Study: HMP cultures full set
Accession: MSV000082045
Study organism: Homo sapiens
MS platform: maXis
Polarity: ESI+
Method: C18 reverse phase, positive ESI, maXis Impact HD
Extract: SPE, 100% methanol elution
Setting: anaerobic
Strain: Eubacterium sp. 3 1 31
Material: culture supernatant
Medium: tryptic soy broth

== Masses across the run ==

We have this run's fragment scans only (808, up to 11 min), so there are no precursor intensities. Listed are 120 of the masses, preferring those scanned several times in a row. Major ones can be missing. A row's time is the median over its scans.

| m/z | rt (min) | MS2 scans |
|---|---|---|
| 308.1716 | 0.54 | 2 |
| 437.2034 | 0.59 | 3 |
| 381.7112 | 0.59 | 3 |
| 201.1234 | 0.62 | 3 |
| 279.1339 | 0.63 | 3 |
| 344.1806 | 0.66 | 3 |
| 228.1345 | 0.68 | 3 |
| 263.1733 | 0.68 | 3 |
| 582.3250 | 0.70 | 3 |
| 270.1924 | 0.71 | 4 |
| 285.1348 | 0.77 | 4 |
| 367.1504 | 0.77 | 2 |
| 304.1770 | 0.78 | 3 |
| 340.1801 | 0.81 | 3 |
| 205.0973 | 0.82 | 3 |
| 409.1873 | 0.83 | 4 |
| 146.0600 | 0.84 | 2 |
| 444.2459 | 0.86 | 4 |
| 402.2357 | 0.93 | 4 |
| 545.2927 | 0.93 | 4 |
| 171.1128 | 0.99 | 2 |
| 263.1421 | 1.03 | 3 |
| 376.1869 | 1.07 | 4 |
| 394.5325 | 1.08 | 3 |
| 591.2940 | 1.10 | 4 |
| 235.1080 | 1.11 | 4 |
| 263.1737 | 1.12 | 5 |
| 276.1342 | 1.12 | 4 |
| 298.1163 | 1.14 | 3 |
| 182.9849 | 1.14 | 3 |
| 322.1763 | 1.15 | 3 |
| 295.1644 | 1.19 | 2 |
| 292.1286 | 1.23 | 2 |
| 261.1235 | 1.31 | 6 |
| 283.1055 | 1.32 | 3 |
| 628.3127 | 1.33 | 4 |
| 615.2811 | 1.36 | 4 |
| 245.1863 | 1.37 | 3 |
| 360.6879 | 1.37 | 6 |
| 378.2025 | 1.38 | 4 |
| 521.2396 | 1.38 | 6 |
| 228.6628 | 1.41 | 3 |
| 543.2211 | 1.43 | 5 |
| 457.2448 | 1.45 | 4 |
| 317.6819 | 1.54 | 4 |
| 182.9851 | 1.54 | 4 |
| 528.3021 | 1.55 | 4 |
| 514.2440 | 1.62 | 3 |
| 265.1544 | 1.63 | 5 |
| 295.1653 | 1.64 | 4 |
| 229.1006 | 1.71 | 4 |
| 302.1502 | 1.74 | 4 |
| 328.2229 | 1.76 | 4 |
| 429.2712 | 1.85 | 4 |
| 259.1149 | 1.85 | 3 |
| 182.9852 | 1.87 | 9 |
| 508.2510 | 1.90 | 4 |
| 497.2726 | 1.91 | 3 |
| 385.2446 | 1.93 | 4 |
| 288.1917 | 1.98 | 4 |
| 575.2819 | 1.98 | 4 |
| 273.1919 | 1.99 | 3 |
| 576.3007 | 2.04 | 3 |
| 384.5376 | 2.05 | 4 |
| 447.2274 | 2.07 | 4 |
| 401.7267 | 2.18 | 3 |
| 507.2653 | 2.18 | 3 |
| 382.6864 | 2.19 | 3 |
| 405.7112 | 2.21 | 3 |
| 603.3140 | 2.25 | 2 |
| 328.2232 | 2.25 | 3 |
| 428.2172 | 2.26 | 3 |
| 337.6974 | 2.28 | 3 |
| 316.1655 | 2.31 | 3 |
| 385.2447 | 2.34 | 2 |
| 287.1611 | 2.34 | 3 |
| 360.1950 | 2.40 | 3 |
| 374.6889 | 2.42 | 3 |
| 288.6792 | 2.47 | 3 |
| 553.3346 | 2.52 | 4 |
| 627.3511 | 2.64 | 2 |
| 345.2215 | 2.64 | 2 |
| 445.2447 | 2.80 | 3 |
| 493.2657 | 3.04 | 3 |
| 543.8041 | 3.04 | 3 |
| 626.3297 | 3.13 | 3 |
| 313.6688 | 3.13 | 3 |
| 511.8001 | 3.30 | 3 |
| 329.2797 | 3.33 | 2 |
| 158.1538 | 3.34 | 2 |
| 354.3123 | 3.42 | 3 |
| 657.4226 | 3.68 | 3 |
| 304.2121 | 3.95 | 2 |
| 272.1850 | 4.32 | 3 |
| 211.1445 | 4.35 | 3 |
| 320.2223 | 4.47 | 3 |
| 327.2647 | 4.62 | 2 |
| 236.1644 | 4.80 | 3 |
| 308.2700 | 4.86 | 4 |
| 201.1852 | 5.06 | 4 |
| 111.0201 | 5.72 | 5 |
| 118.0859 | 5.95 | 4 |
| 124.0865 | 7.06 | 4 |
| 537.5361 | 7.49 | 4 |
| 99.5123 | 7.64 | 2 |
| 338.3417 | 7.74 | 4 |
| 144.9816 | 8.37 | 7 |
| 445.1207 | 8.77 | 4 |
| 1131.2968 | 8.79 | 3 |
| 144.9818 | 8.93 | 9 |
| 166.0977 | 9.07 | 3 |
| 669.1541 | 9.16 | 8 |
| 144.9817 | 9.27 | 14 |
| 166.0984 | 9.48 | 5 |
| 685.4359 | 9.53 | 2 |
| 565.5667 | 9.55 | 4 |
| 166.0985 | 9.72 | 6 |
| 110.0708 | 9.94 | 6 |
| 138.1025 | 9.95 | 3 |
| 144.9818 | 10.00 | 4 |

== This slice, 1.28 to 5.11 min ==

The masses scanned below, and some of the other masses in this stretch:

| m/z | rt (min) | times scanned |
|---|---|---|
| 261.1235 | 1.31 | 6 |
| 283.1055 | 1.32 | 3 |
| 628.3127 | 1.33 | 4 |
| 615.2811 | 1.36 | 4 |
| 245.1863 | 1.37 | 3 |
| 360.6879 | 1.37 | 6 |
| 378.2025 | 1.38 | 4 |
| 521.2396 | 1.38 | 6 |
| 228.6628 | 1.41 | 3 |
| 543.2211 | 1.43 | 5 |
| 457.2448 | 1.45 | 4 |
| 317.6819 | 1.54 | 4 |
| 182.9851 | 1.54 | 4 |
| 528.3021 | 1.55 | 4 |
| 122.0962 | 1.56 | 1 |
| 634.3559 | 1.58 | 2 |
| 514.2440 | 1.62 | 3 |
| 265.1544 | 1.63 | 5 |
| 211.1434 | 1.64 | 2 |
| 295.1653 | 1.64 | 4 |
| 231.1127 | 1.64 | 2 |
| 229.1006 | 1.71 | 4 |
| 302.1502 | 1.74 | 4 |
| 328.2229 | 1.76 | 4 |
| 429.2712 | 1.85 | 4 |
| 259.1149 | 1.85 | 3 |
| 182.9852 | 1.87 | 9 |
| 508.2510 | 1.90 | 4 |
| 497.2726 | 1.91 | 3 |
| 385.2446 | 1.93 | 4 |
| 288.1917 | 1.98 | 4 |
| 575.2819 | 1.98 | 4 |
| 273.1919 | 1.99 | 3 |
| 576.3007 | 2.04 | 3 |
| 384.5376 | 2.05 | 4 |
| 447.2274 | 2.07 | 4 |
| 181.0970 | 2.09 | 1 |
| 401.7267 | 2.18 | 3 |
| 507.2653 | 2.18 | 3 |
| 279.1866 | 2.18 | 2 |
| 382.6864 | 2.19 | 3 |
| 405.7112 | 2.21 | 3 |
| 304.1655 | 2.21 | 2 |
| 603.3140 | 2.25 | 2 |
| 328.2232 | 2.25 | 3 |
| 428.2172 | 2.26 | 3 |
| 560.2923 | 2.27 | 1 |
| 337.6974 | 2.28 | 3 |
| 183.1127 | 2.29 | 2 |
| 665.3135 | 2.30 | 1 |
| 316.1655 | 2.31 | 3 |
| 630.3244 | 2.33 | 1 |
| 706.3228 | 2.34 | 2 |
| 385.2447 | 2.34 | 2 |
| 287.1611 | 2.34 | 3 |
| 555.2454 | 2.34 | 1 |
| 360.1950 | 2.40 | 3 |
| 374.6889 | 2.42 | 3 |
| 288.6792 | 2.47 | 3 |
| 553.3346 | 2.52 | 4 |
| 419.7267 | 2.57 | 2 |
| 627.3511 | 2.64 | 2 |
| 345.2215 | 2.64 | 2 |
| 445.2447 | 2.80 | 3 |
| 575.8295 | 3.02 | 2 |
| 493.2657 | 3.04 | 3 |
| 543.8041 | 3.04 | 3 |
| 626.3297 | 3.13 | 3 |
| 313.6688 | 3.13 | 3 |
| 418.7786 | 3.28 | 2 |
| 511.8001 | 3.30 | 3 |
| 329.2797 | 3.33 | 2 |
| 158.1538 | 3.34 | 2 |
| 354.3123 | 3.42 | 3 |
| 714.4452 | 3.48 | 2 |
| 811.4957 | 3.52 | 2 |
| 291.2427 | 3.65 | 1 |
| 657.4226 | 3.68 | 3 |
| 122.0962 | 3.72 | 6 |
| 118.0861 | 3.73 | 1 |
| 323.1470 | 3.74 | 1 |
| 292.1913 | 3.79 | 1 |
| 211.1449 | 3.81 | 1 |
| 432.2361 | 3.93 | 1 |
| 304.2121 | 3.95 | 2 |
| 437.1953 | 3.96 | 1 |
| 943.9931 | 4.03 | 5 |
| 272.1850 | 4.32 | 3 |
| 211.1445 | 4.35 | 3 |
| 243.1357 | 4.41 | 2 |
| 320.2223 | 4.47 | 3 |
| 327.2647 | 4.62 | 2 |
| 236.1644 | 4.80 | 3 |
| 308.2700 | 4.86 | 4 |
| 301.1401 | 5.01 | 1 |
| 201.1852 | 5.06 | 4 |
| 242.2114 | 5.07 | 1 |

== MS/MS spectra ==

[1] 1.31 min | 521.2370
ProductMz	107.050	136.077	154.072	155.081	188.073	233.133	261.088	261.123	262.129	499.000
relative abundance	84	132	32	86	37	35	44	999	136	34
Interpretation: The ion is C28H33N4O6+.
Peak assignments:
- m/z 107.050 C7H7O+
- m/z 155.081 C7H11N2O2+
- m/z 261.088 C13H13N2O4+
- m/z 261.123 C14H17N2O3+

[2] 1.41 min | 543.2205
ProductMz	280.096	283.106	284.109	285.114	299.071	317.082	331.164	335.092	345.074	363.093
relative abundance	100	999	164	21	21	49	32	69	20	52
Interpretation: The ion is C28H32N4NaO6+. Likely class: Carboxylic acids and derivatives.
Peak assignments:
- m/z 280.096 C17H14NO3+
- m/z 317.082 C12H14N4NaO5+
- m/z 335.092 C20H15O5+
- m/z 363.093 C18H16N2NaO5+

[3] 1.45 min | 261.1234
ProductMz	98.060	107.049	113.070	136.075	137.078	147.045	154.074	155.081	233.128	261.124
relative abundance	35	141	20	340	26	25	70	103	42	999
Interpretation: Level 3: C14H16N2O3 | [M+H]+ | cyclo(tyrosyl-prolyl) or isomer | O=C1C(Cc2ccc(O)cc2)N=C(O)C2CCCN12.
Peak assignments:
- m/z 98.060 C5H8NO+
- m/z 107.049 C7H7O+
- m/z 113.070 C5H9N2O+
- m/z 136.075 C8H10NO+
- m/z 147.045 C9H7O2+
- m/z 154.074 C7H10N2O2+•
- m/z 155.081 C7H11N2O2+
- m/z 233.128 C13H17N2O2+ (CO lost)
- m/z 261.124 C14H17N2O3+ precursor

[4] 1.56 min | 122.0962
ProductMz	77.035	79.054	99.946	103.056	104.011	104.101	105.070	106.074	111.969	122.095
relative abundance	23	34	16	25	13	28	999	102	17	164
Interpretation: The ion is C8H12N+.
Peak assignments:
- m/z 105.070 C8H9+ (NH3 lost)

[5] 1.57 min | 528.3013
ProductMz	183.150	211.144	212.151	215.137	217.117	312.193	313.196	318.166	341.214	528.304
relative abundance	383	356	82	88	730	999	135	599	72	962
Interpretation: C24H42N5O8+; most likely C24H41N5O8 as [M+H]+. No structure assigned.
Ranked candidates for C24H41N5O8 [M+H]+:
- CC(C)CC(NC(=O)C1CCCN1)C(=O)NC(C(=O)N1CCCC1C(=O)NC(C(=O)O)C(C)O)C(C)O (in silico) 13%
- CCC(C)C(NC(=O)C1CCCN1)C(=O)NC(C(=O)N1CCCC1C(=O)NC(C(=O)O)C(C)O)C(C)O (in silico) 5%
- not listed 82%
Peak assignments:
- m/z 183.150 C10H19N2O+
- m/z 211.144 C11H19N2O2+
- m/z 217.117 C9H17N2O4+
- m/z 318.166 C13H24N3O6+
- m/z 341.214 C15H33O8+
- m/z 528.304 C24H42N5O8+ precursor

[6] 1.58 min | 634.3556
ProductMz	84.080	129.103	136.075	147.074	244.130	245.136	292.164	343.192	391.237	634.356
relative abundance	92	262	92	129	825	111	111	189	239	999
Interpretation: C30H48N7O8+; most likely C30H47N7O8 as [M+H]+. No structure assigned.
Ranked candidates for C30H47N7O8 [M+H]+:
- CC(C)C(NC(=O)C(CCCCN)NC(=O)C(N)Cc1ccc(O)cc1)C(=O)N1CCCC1C(=O)NC(CCC(N)=O)C(=O)O (in silico) 21%
- CC(C)C(NC(=O)C(Cc1ccc(O)cc1)NC(=O)C(N)CCCCN)C(=O)N1CCCC1C(=O)NC(CCC(N)=O)C(=O)O (in silico) 4%
- not listed 75%
Peak assignments:
- m/z 84.080 C5H10N+
- m/z 129.103 C6H13N2O+
- m/z 136.075 C8H10NO+
- m/z 292.164 C15H22N3O3+
- m/z 391.237 C25H31N2O2+
- m/z 634.356 C30H48N7O8+ precursor

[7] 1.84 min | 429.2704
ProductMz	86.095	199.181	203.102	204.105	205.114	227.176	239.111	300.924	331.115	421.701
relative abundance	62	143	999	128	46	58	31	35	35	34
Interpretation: C20H37N4O6+; most likely C20H36N4O6 as [M+H]+. No structure assigned.
Peak assignments:
- m/z 86.095 C5H12N+
- m/z 199.181 C11H23N2O+
- m/z 203.102 C8H15N2O4+
- m/z 227.176 C12H23N2O2+

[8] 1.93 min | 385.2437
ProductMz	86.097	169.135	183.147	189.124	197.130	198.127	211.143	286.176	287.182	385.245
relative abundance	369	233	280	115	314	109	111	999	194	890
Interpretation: C18H33N4O5+; most likely C18H32N4O5 as [M+H]+. No structure assigned.
Ranked candidates for C18H32N4O5 [M+H]+:
- CC(C)CC(NC(=O)C1CCCN1C(=O)C(N)C(C)C)C(=O)NCC(=O)O (in silico) 15%
- CCC(C)C(NC(=O)C1CCCN1C(=O)C(N)C(C)C)C(=O)NCC(=O)O (in silico) 4%
- not listed 81%
Peak assignments:
- m/z 86.097 C5H12N+
- m/z 183.147 C10H19N2O+
- m/z 189.124 C8H17N2O3+
- m/z 198.127 C14H16N+
- m/z 211.143 C11H19N2O2+
- m/z 286.176 C13H24N3O4+ (C5H9NO lost)
- m/z 385.245 C18H33N4O5+ precursor

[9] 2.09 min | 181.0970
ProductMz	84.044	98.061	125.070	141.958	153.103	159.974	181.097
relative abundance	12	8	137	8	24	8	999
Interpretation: The ion is C9H13N2O2+.
Peak assignments:
- m/z 84.044 C4H6NO+ (C5H7NO lost)
- m/z 98.061 C5H8NO+ (C4H5NO lost)
- m/z 125.070 C6H9N2O+ (C3H4O lost)
- m/z 153.103 C8H13N2O+ (CO lost)
- m/z 181.097 C9H13N2O2+ precursor

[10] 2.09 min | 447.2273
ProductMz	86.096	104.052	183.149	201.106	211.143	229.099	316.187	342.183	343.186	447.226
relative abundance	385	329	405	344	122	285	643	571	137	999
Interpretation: C19H35N4O6S+; most likely C19H34N4O6S as [M+H]+. No structure assigned.
Ranked candidates for C19H34N4O6S [M+H]+:
- CSCCC(N)C(=O)N1CCCC1C(=O)NC(CC(C)C)C(=O)NC(CO)C(=O)O (in silico) 8%
- CCC(C)C(NC(=O)C1CCCN1C(=O)C(N)CCSC)C(=O)NC(CO)C(=O)O (in silico) 7%
- not listed 85%
Peak assignments:
- m/z 86.096 C5H12N+
- m/z 104.052 C4H10NS+
- m/z 183.149 C10H19N2O+
- m/z 201.106 C9H17N2OS+
- m/z 211.143 C11H19N2O2+
- m/z 229.099 C10H17N2O2S+
- m/z 316.187 C14H26N3O5+
- m/z 342.183 C16H28N3O3S+
- m/z 447.226 C19H35N4O6S+ precursor

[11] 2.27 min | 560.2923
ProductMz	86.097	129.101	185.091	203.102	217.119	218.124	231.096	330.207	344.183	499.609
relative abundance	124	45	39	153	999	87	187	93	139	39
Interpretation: C24H42N5O10+; most likely C24H41N5O10 as [M+H]+. No structure assigned.
Ranked candidates for C24H41N5O10 [M+H]+:
- CCC(C)C(NC(=O)C(CCC(=O)O)NC(=O)C(N)C(C)O)C(=O)N1CCCC1C(=O)NC(C(=O)O)C(C)O (in silico) 12%
- CC(C)CC(NC(=O)C(CCC(=O)O)NC(=O)C(N)C(C)O)C(=O)N1CCCC1C(=O)NC(C(=O)O)C(C)O (in silico) 7%
- not listed 81%
Peak assignments:
- m/z 86.097 C5H12N+
- m/z 203.102 C8H15N2O4+
- m/z 217.119 C9H17N2O4+
- m/z 231.096 C9H15N2O5+
- m/z 330.207 C20H28NO3+
- m/z 344.183 C15H26N3O6+

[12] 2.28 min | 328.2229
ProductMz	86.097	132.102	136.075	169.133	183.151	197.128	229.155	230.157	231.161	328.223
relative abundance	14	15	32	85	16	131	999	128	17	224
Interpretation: C16H30N3O4+; most likely C16H29N3O4 as [M+H]+. No structure assigned. Likely class: Carboxylic acids and derivatives.
Ranked candidates for C16H29N3O4 [M+H]+:
- Diprotin B, CC(C)CC(NC(=O)C1CCCN1C(=O)C(N)C(C)C)C(=O)O 50%
- CCC(C)C(NC(=O)C1CCCN1C(=O)C(N)C(C)C)C(=O)O 31%
- not listed 19%
Peak assignments:
- m/z 169.133 C9H17N2O+
- m/z 197.128 C10H17N2O2+
- m/z 229.155 C11H21N2O3+ (C5H9NO lost)
- m/z 328.223 C16H30N3O4+ precursor

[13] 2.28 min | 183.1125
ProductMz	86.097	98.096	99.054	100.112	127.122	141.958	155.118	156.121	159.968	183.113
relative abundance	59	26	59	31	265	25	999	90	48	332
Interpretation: The ion is C9H15N2O2+. May be an in-source fragment.
Peak assignments:
- m/z 86.097 C5H12N+ (C4H3NO2 lost)
- m/z 99.054 C4H7N2O+ (C5H8O lost)
- m/z 127.122 C7H15N2+ (C2O2 lost)
- m/z 155.118 C8H15N2O+ (CO lost)
- m/z 183.113 C9H15N2O2+ precursor

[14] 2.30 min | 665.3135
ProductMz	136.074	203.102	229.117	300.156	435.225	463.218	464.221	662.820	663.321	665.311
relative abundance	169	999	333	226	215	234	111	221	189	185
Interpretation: C30H45N6O11+; most likely C30H44N6O11 as [M+H]+. No structure assigned.
Peak assignments:
- m/z 203.102 C8H15N2O4+
- m/z 665.311 C30H45N6O11+ precursor

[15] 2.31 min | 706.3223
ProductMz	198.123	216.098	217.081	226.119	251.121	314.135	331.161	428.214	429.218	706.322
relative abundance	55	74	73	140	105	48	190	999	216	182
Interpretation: C32H48N7O9S+; most likely C32H47N7O9S as [M+H]+. No structure assigned.
Ranked candidates for C32H47N7O9S [M+H]+:
- CSCCC(N)C(=O)NC(Cc1ccccc1)C(=O)N1CCCC1C(=O)N1CCCC1C(=O)NC(CCC(N)=O)C(=O)NC(CO)C(=O)O (in silico) 19%
- not listed 81%
Peak assignments:
- m/z 198.123 C9H16N3O2+
- m/z 226.119 C10H16N3O3+
- m/z 331.161 C13H23N4O6+
- m/z 706.322 C32H48N7O9S+ precursor

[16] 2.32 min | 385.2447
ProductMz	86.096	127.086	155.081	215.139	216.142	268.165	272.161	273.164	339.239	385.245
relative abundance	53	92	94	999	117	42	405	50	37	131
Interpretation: C18H33N4O5+; most likely C18H32N4O5 as [M+H]+. No structure assigned.
Ranked candidates for C18H32N4O5 [M+H]+:
- CCC(C)C(N)C(=O)NCC(=O)N1CCCC1C(=O)NC(C(=O)O)C(C)C (in silico) 11%
- CC(C)CC(N)C(=O)NCC(=O)N1CCCC1C(=O)NC(C(=O)O)C(C)C (in silico) 11%
- not listed 78%
Peak assignments:
- m/z 86.096 C5H12N+
- m/z 127.086 C6H11N2O+
- m/z 155.081 C7H11N2O2+
- m/z 215.139 C10H19N2O3+
- m/z 268.165 C13H22N3O3+
- m/z 272.161 C12H22N3O4+
- m/z 385.245 C18H33N4O5+ precursor

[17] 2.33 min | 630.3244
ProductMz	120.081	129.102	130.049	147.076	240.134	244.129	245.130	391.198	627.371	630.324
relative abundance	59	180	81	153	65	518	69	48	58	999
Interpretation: C30H44N7O8+; most likely C30H43N7O8 as [M+H]+. No structure assigned.
Ranked candidates for C30H43N7O8 [M+H]+:
- NCCCCC(NC(=O)C1CCC(=O)N1)C(=O)NC(Cc1ccccc1)C(=O)N1CCCC1C(=O)NC(CCC(N)=O)C(=O)O (in silico) 23%
- not listed 77%
Peak assignments:
- m/z 120.081 C8H10N+
- m/z 129.102 C6H13N2O+
- m/z 130.049 C5H8NO3+
- m/z 147.076 C5H11N2O3+
- m/z 240.134 C11H18N3O3+
- m/z 630.324 C30H44N7O8+ precursor

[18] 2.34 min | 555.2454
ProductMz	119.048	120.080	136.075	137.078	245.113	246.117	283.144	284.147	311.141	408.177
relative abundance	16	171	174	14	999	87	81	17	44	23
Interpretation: C28H35N4O8+; most likely C28H34N4O8 as [M+H]+. No structure assigned.
Ranked candidates for C28H34N4O8 [M+H]+:
- NC(Cc1ccccc1)C(=O)NC(Cc1ccc(O)cc1)C(=O)N1CCCC1C(=O)NC(CCC(=O)O)C(=O)O (in silico) 20%
- NC(Cc1ccc(O)cc1)C(=O)NC(Cc1ccccc1)C(=O)N1CCCC1C(=O)NC(CCC(=O)O)C(=O)O (in silico) 3%
- not listed 77%
Peak assignments:
- m/z 120.080 C8H10N+
- m/z 136.075 C8H10NO+
- m/z 245.113 C10H17N2O5+
- m/z 283.144 C17H19N2O2+

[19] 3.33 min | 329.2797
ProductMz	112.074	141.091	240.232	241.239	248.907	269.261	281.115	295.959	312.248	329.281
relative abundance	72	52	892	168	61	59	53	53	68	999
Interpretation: The ion is C18H37N2O3+.
Peak assignments:
- m/z 141.091 C8H13O2+
- m/z 240.232 C15H30NO+ (C3H7NO2 lost)
- m/z 329.281 C18H37N2O3+ precursor

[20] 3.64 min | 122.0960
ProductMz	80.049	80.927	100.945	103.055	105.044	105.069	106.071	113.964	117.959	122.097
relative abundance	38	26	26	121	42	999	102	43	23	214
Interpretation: The ion is C8H12N+. Likely class: Benzene and substituted derivatives. A better scan would help confirm this.
Peak assignments:
- m/z 105.069 C8H9+ (NH3 lost)
- m/z 122.097 C8H12N+ precursor

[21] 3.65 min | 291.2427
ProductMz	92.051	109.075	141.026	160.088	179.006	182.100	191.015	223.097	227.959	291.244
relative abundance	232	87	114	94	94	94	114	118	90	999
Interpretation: Best ion formula, uncertain: C18H31N2O+. A better scan would help confirm this.

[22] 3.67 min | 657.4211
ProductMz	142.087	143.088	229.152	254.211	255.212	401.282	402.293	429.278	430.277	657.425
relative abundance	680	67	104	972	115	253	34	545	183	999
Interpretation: Best ion formula, uncertain: C36H57N4O7+.
Peak assignments:
- m/z 142.087 C7H12NO2+
- m/z 254.211 C15H28NO2+
- m/z 430.277 C22H40NO7+
- m/z 657.425 C36H57N4O7+ precursor

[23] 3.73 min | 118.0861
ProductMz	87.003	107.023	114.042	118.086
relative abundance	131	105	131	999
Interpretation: The ion is C5H12NO2+.

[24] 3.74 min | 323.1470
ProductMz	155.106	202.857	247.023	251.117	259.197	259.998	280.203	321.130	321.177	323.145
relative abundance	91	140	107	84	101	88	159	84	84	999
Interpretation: Best ion formula, uncertain: C15H24NaO6+. Another ion of the same compound would help confirm this.

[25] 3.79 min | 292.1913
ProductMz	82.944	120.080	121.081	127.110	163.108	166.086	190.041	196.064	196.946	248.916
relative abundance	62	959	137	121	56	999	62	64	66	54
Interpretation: C17H26NO3+; most likely C17H25NO3 as [M+H]+. No structure assigned. A better scan would help confirm this.
Ranked candidates for C17H25NO3 [M+H]+:
- Phe-C8:0, CCCCCCCC(=O)NC(Cc1ccccc1)C(=O)O 17%
- not listed 83%
Peak assignments:
- m/z 120.080 C8H10N+
- m/z 166.086 C9H12NO2+

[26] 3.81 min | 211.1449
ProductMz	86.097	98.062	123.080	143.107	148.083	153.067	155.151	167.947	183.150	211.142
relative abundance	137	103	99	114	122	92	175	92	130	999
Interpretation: The ion is C11H19N2O2+. A better scan would help confirm this.

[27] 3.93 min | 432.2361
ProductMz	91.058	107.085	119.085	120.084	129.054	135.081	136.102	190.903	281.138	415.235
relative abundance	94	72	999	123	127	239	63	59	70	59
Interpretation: The ion is C24H34NO6+. A better scan would help confirm this.
Peak assignments:
- m/z 107.085 C8H11+
- m/z 119.085 C9H11+
- m/z 129.054 C6H9O3+
- m/z 135.081 C9H11O+
- m/z 281.138 C15H21O5+

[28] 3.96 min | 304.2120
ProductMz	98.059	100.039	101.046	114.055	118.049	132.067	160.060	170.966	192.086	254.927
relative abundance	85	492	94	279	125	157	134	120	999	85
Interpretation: C15H30NO5+; most likely C15H29NO5 as [M+H]+. No structure assigned. A better scan would help confirm this.
Peak assignments:
- m/z 98.059 C5H8NO+
- m/z 100.039 C4H6NO2+
- m/z 114.055 C5H8NO2+
- m/z 118.049 C4H8NO3+
- m/z 160.060 C6H10NO4+
- m/z 192.086 C7H14NO5+

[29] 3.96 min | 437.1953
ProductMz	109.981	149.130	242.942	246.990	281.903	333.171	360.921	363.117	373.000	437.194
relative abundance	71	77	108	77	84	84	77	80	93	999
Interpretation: Best ion formula, uncertain: C24H30NaO6+. Another ion of the same compound would help confirm this.

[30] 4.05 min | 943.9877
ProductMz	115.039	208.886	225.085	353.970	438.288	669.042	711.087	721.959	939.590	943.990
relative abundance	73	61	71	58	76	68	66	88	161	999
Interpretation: Fragments with one fitting formula: 115.039 C5H7O3+. No formula scored well. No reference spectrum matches.

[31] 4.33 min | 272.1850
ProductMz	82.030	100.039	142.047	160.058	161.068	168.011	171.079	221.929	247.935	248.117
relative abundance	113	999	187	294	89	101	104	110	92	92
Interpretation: C14H26NO4+; most likely C14H25NO4 as [M+H]+. No structure assigned.
Peak assignments:
- m/z 100.039 C4H6NO2+

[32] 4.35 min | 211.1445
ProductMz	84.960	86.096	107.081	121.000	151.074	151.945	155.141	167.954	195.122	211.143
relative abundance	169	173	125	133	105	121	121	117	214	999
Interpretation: The ion is C11H19N2O2+. A better scan would help confirm this.

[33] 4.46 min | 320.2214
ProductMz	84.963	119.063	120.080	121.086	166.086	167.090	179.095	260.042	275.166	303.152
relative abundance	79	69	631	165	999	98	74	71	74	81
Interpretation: Tentatively Phe-C10:0, CCCCCCCCCC(=O)NC(Cc1ccccc1)C(=O)O or a related isomer (C19H29NO3, [M+H]+). A better scan would help confirm this.
Ranked candidates for C19H29NO3 [M+H]+:
- Phe-C10:0, CCCCCCCCCC(=O)NC(Cc1ccccc1)C(=O)O 13%
- not listed 87%
Peak assignments:
- m/z 120.080 C8H10N+
- m/z 166.086 C9H12NO2+

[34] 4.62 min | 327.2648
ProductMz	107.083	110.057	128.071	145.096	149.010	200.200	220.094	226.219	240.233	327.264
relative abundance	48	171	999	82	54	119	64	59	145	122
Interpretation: C18H35N2O3+; most likely C18H34N2O3 as [M+H]+. No structure assigned.
Peak assignments:
- m/z 128.071 C6H10NO2+
- m/z 145.096 C6H13N2O2+
- m/z 200.200 C12H26NO+
- m/z 240.233 C15H30NO+ (C3H5NO2 lost)
- m/z 327.264 C18H35N2O3+ precursor

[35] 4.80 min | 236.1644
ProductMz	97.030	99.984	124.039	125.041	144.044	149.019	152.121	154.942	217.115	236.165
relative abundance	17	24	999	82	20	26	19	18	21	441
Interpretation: C14H22NO2+; most likely C14H21NO2 as [M+H]+. No structure assigned. A better scan would help confirm this.
Ranked candidates for C14H21NO2 [M+H]+:
- octan-2-yl pyridine-4-carboxylate, CCCCCCC(C)OC(=O)c1ccncc1 11%
- not listed 89%
Peak assignments:
- m/z 124.039 C6H6NO2+
- m/z 236.165 C14H22NO2+ precursor

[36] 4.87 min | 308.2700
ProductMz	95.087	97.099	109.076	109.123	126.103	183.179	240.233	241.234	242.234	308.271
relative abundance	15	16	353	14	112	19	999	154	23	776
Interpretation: C18H34N3O+; most likely C18H33N3O as [M+H]+. No structure assigned. Likely class: Fatty Acyls.
Ranked candidates for C18H33N3O [M+H]+:
- CCCCCCCCCCCC(=O)NCCCn1cccn1 (in silico) 15%
- N-(3-imidazol-1-ylpropyl)dodecanamide, CCCCCCCCCCCC(=O)NCCCn1ccnc1 3%
- not listed 82%
Peak assignments:
- m/z 109.076 C6H9N2+
- m/z 126.103 C6H12N3+
- m/z 240.233 C15H30NO+ (C3H4N2 lost)
- m/z 308.271 C18H34N3O+ precursor

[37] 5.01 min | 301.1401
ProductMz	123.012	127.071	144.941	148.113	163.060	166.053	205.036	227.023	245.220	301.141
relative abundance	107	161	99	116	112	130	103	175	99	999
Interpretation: Best ion formula, uncertain: C16H22NaO4+. A better scan would help confirm this.

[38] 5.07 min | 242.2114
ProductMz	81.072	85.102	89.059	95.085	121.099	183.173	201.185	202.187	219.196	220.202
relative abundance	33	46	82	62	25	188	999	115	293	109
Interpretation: The ion is C14H28NO2+. Another ion of the same compound would help confirm this.
Peak assignments:
- m/z 85.102 C6H13+
- m/z 95.085 C7H11+
- m/z 183.173 C12H23O+ (C2H5NO lost)
- m/z 201.185 C12H25O2+ (C2H3N lost)

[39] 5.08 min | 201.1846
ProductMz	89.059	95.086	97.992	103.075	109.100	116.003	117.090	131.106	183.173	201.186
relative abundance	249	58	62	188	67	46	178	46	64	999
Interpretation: The ion is C12H25O2+.
Ranked candidates for C12H24O2 [M+H]+:
- Dodecanoic acid, CCCCCCCCCCCC(=O)O 24%
- Methyl undecanoate, CCCCCCCCCCC(=O)OC 11%
- not listed 65%
Peak assignments:
- m/z 95.086 C7H11+
- m/z 103.075 C5H11O2+ (C7H14 lost)
- m/z 109.100 C8H13+
- m/z 117.090 C6H13O2+ (C6H12 lost)
- m/z 131.106 C7H15O2+ (C5H10 lost)
- m/z 183.173 C12H23O+ (H2O lost)
- m/z 201.186 C12H25O2+ precursor

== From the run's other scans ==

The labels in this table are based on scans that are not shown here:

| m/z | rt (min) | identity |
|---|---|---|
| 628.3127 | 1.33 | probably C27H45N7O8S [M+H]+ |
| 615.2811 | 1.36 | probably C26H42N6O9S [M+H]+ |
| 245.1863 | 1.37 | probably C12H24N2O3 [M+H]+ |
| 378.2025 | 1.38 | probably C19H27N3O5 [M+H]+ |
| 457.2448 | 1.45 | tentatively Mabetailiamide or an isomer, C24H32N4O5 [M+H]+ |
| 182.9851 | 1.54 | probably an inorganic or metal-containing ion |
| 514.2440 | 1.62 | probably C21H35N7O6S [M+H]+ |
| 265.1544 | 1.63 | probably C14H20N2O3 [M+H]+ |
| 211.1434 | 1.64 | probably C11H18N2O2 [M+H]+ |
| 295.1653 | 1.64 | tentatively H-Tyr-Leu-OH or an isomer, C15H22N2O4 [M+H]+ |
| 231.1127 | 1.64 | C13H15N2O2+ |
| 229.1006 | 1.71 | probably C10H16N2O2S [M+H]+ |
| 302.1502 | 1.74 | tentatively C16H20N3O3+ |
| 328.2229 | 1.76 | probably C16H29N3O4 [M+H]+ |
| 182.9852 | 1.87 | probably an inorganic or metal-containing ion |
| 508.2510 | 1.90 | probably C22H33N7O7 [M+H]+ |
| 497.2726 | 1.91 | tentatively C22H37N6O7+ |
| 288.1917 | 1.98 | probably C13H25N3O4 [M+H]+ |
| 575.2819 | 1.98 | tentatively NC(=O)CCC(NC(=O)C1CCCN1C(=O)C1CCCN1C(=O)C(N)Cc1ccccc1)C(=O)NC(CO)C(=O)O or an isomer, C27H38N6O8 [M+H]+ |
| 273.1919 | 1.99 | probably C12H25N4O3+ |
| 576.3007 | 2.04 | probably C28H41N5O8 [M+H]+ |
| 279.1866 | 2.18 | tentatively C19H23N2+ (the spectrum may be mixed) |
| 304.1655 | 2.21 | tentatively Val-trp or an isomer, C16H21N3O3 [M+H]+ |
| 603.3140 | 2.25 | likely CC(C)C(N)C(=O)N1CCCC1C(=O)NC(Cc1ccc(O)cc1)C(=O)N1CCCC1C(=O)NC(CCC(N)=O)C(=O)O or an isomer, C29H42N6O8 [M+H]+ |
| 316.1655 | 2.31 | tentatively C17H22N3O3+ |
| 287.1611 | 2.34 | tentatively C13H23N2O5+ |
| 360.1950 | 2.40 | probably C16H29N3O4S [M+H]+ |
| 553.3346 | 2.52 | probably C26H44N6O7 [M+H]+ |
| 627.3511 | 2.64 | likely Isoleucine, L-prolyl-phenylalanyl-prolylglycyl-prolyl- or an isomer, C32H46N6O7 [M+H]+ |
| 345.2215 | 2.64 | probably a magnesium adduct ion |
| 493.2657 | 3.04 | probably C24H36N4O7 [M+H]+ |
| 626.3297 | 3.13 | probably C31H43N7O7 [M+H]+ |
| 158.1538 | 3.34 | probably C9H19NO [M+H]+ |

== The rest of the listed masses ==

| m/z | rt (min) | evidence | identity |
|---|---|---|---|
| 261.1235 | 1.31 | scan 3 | tentatively cyclo(tyrosyl-prolyl) or an isomer, C14H16N2O3 [M+H]+ |
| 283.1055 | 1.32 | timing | probably [M+Na]+ of the molecule that gives 261.1235 (tentatively cyclo(tyrosyl-prolyl) or an isomer) |
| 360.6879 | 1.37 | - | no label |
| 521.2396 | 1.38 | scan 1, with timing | probably [2M+H]+ of the molecule that gives 261.1235 (tentatively cyclo(tyrosyl-prolyl) or an isomer) |
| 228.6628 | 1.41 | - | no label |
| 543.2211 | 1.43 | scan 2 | C28H32N4NaO6+ |
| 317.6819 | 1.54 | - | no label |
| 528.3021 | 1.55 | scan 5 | probably C24H41N5O8 [M+H]+ |
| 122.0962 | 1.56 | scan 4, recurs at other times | C8H12N+ (perhaps background, or a peak's tail) |
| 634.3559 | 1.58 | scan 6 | probably C30H47N7O8 [M+H]+ |
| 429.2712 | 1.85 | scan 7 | probably C20H36N4O6 [M+H]+ |
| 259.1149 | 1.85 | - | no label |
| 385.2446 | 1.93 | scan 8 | probably C18H32N4O5 [M+H]+ |
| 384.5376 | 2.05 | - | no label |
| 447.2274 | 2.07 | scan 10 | probably C19H34N4O6S [M+H]+ |
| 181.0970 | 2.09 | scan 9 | C9H13N2O2+ |
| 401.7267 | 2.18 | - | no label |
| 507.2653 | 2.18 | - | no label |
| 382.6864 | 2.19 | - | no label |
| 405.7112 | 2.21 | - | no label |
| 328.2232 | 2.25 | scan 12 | probably C16H29N3O4 [M+H]+ |
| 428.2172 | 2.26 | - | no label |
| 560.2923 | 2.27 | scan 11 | probably C24H41N5O10 [M+H]+ |
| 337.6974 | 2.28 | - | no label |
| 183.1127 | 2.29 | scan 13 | C9H15N2O2+ |
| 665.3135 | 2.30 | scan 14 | probably C30H44N6O11 [M+H]+ |
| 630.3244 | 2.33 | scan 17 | probably C30H43N7O8 [M+H]+ |
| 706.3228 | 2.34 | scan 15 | probably C32H47N7O9S [M+H]+ |
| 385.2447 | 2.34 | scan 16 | probably C18H32N4O5 [M+H]+ |
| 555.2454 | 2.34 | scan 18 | probably C28H34N4O8 [M+H]+ |
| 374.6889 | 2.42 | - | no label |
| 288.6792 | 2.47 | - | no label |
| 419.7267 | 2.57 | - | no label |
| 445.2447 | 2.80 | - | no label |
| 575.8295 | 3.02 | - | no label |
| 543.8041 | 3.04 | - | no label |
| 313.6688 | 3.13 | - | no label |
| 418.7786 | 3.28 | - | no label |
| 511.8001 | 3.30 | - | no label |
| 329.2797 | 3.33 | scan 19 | C18H37N2O3+ |
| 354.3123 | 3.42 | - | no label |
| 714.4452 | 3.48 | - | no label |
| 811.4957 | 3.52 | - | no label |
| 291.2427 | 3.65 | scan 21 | tentatively C18H31N2O+ |
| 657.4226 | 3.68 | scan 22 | tentatively C36H57N4O7+ |
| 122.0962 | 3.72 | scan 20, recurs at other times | probably C8H12N+ (perhaps background, or a peak's tail) |
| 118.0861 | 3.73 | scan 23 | probably C5H12NO2+ |
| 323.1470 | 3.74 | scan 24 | tentatively C15H24NaO6+ |
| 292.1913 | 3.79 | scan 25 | probably C17H25NO3 [M+H]+ |
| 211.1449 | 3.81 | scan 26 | probably C11H19N2O2+ |
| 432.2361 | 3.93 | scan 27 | probably C24H34NO6+ |
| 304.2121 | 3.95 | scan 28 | probably C15H29NO5 [M+H]+ |
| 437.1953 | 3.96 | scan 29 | tentatively C24H30NaO6+ |
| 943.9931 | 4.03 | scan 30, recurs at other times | no label (perhaps background, or a peak's tail) |
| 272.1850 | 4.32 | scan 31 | probably C14H25NO4 [M+H]+ |
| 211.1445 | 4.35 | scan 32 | probably C11H19N2O2+ |
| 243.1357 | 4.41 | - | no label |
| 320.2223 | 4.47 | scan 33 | tentatively Phe-C10:0 or an isomer, C19H29NO3 [M+H]+ |
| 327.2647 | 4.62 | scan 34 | probably C18H34N2O3 [M+H]+ |
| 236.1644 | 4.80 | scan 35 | probably C14H21NO2 [M+H]+ |
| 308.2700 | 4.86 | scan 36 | probably C18H33N3O [M+H]+ |
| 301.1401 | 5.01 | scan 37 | tentatively C16H22NaO4+ |
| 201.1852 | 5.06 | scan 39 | C12H25O2+ |
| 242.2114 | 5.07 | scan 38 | probably C14H28NO2+ |

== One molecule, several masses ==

- At 1.31 min, 3 masses probably come from one molecule, tentatively cyclo(tyrosyl-prolyl) or an isomer (C14H16N2O3): 261.1235 [M+H]+, 283.1055 [M+Na]+ and 521.2396 [2M+H]+.